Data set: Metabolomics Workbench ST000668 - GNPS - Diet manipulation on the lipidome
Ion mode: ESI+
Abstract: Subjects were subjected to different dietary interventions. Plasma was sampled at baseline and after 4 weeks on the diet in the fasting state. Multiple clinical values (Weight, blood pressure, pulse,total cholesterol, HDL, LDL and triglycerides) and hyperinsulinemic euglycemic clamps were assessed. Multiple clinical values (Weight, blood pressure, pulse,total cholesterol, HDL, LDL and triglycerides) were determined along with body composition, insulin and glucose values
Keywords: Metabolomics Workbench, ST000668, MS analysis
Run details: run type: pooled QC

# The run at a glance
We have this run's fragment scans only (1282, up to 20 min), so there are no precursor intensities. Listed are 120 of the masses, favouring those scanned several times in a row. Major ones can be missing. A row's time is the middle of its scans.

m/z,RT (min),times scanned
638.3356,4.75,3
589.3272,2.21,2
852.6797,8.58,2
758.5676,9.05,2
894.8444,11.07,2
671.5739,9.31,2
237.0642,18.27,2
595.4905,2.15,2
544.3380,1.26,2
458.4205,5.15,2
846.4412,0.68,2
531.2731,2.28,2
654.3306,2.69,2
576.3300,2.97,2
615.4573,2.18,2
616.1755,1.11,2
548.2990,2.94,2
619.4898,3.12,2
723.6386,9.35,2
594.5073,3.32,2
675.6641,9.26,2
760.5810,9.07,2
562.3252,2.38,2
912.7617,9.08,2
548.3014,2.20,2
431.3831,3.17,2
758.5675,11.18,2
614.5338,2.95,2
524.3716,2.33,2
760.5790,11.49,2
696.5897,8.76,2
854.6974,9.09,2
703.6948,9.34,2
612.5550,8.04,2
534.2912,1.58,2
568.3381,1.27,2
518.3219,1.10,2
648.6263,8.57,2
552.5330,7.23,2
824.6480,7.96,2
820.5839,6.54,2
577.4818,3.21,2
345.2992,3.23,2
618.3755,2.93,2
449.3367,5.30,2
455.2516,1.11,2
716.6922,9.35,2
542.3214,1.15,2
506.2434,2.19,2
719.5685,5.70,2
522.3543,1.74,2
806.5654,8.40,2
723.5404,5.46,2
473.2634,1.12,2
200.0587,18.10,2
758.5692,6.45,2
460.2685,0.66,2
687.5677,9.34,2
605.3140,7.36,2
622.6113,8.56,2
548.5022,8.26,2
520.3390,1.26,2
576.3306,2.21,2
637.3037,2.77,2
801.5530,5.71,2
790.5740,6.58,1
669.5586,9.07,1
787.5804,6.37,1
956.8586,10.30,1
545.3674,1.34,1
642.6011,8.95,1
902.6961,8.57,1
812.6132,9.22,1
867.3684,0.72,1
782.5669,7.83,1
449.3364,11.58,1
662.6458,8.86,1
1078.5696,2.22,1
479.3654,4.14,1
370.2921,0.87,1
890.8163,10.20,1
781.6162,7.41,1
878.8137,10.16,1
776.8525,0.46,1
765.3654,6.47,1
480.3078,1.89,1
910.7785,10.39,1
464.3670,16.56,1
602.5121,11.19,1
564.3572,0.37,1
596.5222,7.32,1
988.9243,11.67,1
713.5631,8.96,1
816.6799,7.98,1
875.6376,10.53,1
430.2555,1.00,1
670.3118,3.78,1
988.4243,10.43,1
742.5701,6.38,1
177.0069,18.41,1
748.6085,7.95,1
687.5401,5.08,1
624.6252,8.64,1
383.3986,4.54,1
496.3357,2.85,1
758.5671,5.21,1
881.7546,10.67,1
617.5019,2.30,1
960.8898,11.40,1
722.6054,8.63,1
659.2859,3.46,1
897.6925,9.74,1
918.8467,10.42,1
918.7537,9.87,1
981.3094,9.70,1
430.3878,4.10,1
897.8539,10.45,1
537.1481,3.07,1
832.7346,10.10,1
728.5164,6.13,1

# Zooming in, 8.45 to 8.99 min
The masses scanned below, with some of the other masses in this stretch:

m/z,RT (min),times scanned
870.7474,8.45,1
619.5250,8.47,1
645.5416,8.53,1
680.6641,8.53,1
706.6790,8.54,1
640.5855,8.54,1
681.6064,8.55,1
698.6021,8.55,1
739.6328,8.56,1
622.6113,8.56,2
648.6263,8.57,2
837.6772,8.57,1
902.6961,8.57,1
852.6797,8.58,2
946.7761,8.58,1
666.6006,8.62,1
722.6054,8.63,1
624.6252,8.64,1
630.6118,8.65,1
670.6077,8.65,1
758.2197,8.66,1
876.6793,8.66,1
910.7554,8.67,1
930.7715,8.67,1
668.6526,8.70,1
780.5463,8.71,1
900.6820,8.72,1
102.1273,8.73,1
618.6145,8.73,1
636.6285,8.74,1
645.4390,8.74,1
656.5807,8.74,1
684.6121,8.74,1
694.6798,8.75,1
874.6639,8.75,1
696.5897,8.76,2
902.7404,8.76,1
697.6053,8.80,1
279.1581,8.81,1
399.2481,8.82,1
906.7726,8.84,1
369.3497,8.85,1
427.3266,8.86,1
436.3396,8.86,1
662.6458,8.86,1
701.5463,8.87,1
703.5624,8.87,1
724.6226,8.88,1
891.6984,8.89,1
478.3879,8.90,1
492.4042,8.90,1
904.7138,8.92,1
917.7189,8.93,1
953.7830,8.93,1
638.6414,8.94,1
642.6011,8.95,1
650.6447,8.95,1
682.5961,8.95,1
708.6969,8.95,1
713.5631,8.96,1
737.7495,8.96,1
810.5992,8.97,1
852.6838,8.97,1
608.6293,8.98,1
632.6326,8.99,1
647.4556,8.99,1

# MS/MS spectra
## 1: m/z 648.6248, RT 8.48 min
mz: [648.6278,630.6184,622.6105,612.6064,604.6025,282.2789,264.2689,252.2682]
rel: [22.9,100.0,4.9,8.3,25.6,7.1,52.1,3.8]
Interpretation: Assigned product ions: 630.6184 C42H80NO2+, 604.6025 C40H78NO2+, 264.2689 C18H34N+. Cer 18:1;O2/24:1, C42H81NO3, [M+H]+; ceramide by its class-specific fragments.

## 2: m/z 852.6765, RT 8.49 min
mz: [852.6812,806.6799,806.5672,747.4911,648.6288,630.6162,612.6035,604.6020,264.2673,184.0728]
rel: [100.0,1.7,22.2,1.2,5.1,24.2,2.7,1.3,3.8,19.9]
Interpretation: A weak lead: PC O-42:4, C50H94NO7P, [M+H]+. A better scan would help confirm this.

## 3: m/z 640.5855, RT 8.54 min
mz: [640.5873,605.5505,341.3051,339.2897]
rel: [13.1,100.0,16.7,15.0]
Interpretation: C39H78NO5+; most likely C39H74O5 as [M+NH4]+. No structure assigned.

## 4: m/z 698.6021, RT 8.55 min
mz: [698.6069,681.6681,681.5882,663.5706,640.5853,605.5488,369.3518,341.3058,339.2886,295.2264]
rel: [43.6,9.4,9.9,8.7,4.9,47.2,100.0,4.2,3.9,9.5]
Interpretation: C45H80NO4+; most likely C45H76O4 as [M+NH4]+. No structure assigned.

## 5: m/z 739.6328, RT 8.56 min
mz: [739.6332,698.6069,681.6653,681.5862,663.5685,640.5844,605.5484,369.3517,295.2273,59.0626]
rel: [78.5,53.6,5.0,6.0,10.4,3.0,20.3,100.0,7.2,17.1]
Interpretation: Ion formula probably C47H83N2O4+. This ion alone may not settle the call.

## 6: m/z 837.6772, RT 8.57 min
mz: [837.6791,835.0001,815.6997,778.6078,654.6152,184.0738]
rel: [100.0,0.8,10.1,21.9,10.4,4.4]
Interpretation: Probably SM 42:1;O2, C47H95N2O6P, as [M+Na]+.

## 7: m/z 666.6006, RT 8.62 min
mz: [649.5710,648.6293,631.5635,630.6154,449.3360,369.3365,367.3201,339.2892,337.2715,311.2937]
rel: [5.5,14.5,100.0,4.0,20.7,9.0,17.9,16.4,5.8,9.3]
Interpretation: Fragments: 631.5635 C41H75O4+, 367.3201 C23H43O3+. C41H80NO5+; most likely C41H76O5 as [M+NH4]+. No structure assigned. Likely class: Glycerolipids.

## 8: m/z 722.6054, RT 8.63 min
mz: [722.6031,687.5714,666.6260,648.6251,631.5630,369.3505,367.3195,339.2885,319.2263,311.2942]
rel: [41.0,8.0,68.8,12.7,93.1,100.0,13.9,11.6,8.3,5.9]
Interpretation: C47H80NO4+; most likely C47H76O4 as [M+NH4]+. No structure assigned. Likely class: Steroids and steroid derivatives. A better scan would help confirm this.

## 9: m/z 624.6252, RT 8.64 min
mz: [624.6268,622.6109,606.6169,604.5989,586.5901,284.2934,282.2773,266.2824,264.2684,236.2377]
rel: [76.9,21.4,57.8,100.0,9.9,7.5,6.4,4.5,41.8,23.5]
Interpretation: Peaks explained: 606.6169 C40H80NO2+, 264.2684 C18H34N+. Ion formula C40H82NO3+; adduct and structure open.

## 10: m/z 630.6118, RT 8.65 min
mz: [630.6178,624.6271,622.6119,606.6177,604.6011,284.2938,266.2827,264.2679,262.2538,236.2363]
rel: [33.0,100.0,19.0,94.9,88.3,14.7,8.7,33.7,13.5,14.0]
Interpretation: Appears at about the same time as scan 1, and together they fit one molecule, C42H81NO3, as [M+H]+ there and [M+H-H2O]+ here. The ion is then C42H80NO2+.

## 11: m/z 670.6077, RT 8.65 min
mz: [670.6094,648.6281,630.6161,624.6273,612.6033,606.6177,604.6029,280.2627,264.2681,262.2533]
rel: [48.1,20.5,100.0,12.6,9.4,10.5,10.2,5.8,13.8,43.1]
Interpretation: A weak lead: Cer 42:2;O2, C42H81NO3, [M+Na]+.

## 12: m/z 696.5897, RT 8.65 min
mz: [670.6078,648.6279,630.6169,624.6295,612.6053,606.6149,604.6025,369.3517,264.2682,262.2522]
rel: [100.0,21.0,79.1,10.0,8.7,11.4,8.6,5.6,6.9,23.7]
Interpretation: Ion formula C45H78NO4+; adduct and structure open. A better scan would help confirm this. Some main peaks are unassigned, so the spectrum may be mixed.

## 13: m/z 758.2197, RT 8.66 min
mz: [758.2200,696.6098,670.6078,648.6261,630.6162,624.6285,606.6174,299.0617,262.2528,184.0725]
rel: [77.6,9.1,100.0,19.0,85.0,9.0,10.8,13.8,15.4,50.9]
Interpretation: Reads as siloxane background ion. A better scan would help confirm this.

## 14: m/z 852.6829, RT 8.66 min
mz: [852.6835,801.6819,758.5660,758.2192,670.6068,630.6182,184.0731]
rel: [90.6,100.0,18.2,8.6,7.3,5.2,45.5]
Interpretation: Ion formula probably C50H95NO7P+. A better scan would help confirm this.

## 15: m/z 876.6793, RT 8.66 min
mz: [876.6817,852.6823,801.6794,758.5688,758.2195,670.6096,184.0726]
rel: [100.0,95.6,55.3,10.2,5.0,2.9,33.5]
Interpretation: Ion formula probably C52H95NO7P+.

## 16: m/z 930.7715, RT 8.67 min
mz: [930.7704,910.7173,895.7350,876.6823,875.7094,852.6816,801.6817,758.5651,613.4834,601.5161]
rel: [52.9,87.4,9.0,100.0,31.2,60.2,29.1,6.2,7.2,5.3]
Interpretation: Ion formula C57H104NO8+; adduct and structure open. A better scan would help confirm this. Some main peaks are unassigned, so the spectrum may be mixed.

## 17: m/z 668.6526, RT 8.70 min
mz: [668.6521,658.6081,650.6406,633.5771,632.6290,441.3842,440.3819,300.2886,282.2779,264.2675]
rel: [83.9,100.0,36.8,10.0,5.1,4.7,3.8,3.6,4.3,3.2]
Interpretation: Ion formula C42H86NO4+; adduct and structure open.

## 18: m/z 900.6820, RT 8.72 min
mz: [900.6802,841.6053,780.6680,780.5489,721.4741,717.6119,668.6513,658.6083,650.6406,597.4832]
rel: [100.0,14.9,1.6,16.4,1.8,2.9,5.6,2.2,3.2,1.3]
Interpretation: Ion formula probably C52H96NNaO7P+. A better scan would help confirm this.

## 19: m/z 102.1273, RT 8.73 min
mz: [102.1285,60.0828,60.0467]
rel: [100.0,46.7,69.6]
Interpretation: Ion formula probably C6H16N+. Some main peaks are unassigned, so the spectrum may be mixed.

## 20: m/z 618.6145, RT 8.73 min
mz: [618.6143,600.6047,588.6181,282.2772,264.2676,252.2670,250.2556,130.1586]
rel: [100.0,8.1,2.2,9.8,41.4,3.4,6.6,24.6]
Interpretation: Ion formula probably C41H80NO2+. A better scan would help confirm this.

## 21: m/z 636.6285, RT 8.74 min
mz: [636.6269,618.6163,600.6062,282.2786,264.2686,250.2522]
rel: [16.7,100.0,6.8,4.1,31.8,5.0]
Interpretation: Assigned ions: 618.6163 C41H80NO2+, 600.6062 C41H78NO+, 264.2686 C18H34N+, 250.2522 C17H32N+. Level 3: Cer 18:1;O2/23:0 | C41H81NO3 | [M+H]+. Double-bond positions are not determined.

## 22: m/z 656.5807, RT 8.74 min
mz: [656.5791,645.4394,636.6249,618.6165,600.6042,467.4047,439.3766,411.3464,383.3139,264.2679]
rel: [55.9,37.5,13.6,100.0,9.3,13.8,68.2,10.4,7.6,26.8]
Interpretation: Ion formula C39H78NO6+; adduct and structure open. Some main peaks are unassigned, so the spectrum may be mixed.

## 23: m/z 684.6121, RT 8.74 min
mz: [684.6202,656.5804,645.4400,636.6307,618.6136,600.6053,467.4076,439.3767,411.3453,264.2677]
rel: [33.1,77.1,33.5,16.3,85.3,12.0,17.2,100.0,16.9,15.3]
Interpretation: Fragments: 656.5804 C39H78NO6+, 439.3767 C27H51O4+. Ion formula C41H82NO6+; adduct and structure open. Likely class: Glycerolipids.

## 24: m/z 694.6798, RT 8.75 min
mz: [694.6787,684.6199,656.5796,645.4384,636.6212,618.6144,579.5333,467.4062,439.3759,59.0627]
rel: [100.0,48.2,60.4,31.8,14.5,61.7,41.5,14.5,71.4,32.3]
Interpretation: Reads as inorganic or metal-containing ion. A better scan would help confirm this.

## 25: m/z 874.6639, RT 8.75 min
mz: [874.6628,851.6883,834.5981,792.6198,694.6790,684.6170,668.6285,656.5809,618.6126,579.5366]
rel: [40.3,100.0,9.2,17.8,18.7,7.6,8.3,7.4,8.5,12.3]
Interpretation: Ion formula probably C50H94NNaO7P+. This ion alone may not settle the call. Some main peaks are unassigned, so the spectrum may be mixed.

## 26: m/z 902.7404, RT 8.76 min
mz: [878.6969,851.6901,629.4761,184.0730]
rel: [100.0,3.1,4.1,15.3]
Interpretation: Ion formula C55H100NO8+; adduct and structure open. A better scan would help confirm this. Some main peaks are unassigned, so the spectrum may be mixed.

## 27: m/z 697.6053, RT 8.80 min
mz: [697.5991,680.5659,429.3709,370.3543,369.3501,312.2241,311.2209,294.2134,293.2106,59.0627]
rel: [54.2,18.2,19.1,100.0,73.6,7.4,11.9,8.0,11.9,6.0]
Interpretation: Ranked ion formulas (unconfirmed): C41H81N2O6+ 0.15.

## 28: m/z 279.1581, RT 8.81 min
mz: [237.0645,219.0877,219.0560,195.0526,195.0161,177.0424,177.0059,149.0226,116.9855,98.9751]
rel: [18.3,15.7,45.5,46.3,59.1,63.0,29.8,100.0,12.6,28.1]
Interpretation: Ion formula C16H23O4+; adduct and structure open. May be an in-source fragment. Some main peaks are unassigned, so the spectrum may be mixed.

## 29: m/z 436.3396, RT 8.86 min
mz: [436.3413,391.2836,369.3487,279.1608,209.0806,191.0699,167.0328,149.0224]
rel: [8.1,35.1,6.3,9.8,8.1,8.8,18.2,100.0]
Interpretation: Assigned product ions: 391.2836 C24H39O4+, 279.1608 C16H23O4+, 209.0806 C11H13O4+, 191.0699 C11H11O3+, 167.0328 C8H7O4+, 149.0224 C8H5O3+. C26H46NO4+; most likely C26H42O4 as [M+NH4]+. No structure assigned.

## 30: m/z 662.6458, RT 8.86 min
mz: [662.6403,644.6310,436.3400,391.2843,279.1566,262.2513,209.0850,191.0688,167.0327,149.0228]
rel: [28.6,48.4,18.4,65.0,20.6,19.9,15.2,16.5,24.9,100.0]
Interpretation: Ion formula probably C43H84NO3+. A better scan would help confirm this.

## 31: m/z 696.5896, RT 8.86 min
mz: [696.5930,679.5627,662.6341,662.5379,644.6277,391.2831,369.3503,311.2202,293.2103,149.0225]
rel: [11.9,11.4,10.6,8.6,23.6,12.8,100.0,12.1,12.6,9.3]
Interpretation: C45H78NO4+; most likely C45H74O4 as [M+NH4]+. No structure assigned. Likely class: Steroids and steroid derivatives.

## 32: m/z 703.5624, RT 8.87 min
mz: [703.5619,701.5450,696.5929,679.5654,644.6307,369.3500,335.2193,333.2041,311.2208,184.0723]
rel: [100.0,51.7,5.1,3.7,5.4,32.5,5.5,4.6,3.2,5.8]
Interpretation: Ion formula probably C45H76NaO4+. This ion alone may not settle the call.

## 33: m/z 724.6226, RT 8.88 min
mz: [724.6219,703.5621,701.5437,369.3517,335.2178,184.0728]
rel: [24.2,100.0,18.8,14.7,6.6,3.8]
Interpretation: Ion formula probably C47H82NO4+. A better scan would help confirm this. Some main peaks are unassigned, so the spectrum may be mixed.

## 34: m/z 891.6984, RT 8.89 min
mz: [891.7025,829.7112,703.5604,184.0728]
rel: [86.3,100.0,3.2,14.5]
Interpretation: Ion formula probably C55H96NaO7+. This ion alone may not settle the call.

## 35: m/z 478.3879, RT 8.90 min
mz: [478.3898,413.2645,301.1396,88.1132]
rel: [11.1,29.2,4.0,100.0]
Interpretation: Ion formula probably C29H52NO4+. A better scan would help confirm this.

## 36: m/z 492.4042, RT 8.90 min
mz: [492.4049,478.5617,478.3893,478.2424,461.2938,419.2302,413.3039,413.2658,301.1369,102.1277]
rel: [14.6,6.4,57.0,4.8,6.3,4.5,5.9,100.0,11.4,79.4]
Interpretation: Ion formula probably C30H54NO4+. A better scan would help confirm this.

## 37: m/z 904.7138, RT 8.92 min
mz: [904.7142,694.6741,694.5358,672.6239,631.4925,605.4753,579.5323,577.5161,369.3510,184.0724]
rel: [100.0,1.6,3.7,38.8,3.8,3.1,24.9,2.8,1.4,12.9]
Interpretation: A weak lead: PC O-46:6, C54H98NO7P, [M+H]+. A better scan would help confirm this.

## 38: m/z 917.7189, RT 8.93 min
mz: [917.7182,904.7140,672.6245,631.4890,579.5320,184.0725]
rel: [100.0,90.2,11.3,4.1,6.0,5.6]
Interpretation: Ion formula probably C57H98NaO7+.

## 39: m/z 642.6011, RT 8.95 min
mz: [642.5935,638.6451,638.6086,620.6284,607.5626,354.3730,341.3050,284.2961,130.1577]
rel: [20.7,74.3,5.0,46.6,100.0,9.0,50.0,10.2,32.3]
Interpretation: Ion formula C39H80NO5+; adduct and structure open. Likely class: Glycerolipids. A better scan would help confirm this.

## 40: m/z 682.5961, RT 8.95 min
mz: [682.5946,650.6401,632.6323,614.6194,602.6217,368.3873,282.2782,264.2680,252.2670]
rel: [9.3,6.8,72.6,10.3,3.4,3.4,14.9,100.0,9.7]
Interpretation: Ion formula probably C41H80NO6+. A better scan would help confirm this.

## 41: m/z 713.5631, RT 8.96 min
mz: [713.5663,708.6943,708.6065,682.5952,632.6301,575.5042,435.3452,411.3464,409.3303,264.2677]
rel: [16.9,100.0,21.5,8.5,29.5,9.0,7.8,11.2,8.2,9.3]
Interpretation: Ion formula probably C43H78NaO6+. This ion alone may not settle the call. Some main peaks are unassigned, so the spectrum may be mixed.

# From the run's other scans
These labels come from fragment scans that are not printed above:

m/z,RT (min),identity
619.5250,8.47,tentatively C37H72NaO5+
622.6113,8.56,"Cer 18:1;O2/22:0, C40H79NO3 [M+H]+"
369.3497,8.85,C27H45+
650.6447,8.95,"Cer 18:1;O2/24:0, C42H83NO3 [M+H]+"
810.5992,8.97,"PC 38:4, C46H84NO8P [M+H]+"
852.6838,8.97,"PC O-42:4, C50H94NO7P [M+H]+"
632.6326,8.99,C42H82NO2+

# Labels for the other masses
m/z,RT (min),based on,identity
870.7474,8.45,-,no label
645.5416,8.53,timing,probably [M+Na]+ of the molecule that gives 640.5855 (C39H74O5)
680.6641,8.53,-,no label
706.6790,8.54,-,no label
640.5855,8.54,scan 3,probably C39H74O5 [M+NH4]+
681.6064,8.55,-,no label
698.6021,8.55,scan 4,probably C45H76O4 [M+NH4]+
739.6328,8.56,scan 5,tentatively C47H83N2O4+
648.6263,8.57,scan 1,"Cer 18:1;O2/24:1, C42H81NO3 [M+H]+"
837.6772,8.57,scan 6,"likely SM 42:1;O2, C47H95N2O6P [M+Na]+"
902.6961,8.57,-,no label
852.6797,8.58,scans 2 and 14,"tentatively PC O-42:4, C50H94NO7P [M+H]+"
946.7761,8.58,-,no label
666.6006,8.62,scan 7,probably C41H76O5 [M+NH4]+
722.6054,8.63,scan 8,probably C47H76O4 [M+NH4]+
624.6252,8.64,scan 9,C40H82NO3+
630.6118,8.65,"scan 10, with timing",probably [M+H-H2O]+ of the molecule that gives 648.6263 (Cer 18:1;O2/24:1)
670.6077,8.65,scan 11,"tentatively Cer 42:2;O2, C42H81NO3 [M+Na]+"
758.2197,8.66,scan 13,probably a siloxane background ion
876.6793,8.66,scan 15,tentatively C52H95NO7P+
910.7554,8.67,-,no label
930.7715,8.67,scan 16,probably C57H104NO8+ (the spectrum may be mixed)
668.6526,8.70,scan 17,probably C42H86NO4+
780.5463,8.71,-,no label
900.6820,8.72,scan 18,tentatively C52H96NNaO7P+
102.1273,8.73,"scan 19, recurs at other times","tentatively C6H16N+ (the spectrum may be mixed) (perhaps background, or a peak's tail)"
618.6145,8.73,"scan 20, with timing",probably [M+H-H2O]+ of the molecule that gives 636.6285 (Cer 18:1;O2/23:0)
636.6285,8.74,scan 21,"Cer 18:1;O2/23:0, C41H81NO3 [M+H]+"
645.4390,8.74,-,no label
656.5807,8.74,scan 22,probably C39H78NO6+ (the spectrum may be mixed)
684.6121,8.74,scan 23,C41H82NO6+
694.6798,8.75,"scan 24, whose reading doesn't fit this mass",no label
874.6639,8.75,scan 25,tentatively C50H94NNaO7P+ (the spectrum may be mixed)
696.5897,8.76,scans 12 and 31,probably C45H74O4 [M+NH4]+
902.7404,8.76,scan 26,probably C55H100NO8+ (the spectrum may be mixed)
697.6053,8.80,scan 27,no label
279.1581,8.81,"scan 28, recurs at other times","probably C16H23O4+ (the spectrum may be mixed) (perhaps background, or a peak's tail)"
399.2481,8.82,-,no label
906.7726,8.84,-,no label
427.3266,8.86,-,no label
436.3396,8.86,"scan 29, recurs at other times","probably C26H42O4 [M+NH4]+ (perhaps background, or a peak's tail)"
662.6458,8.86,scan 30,tentatively C43H84NO3+
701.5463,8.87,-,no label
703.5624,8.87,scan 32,tentatively C45H76NaO4+
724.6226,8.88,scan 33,tentatively C47H82NO4+ (the spectrum may be mixed)
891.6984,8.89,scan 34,tentatively C55H96NaO7+
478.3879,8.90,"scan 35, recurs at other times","tentatively C29H52NO4+ (perhaps background, or a peak's tail)"
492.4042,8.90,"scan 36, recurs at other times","tentatively C30H54NO4+ (perhaps background, or a peak's tail)"
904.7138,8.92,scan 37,"tentatively PC O-46:6, C54H98NO7P [M+H]+"
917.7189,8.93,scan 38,tentatively C57H98NaO7+
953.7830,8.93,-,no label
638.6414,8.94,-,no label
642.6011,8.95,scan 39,probably C39H80NO5+
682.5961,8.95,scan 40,tentatively C41H80NO6+
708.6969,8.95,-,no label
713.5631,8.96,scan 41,tentatively C43H78NaO6+ (the spectrum may be mixed)
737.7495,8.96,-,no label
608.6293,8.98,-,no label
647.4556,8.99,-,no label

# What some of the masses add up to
- At 8.54 min, 2 masses probably come from one molecule, C39H74O5: 640.5855 [M+NH4]+ and 645.5416 [M+Na]+.
- At 8.57 min, 2 masses probably come from one molecule, Cer 18:1;O2/24:1 (C42H81NO3): 648.6263 [M+H]+ and 630.6118 [M+H-H2O]+.
- At 8.74 min, 2 masses probably come from one molecule, Cer 18:1;O2/23:0 (C41H81NO3): 636.6285 [M+H]+ and 618.6145 [M+H-H2O]+.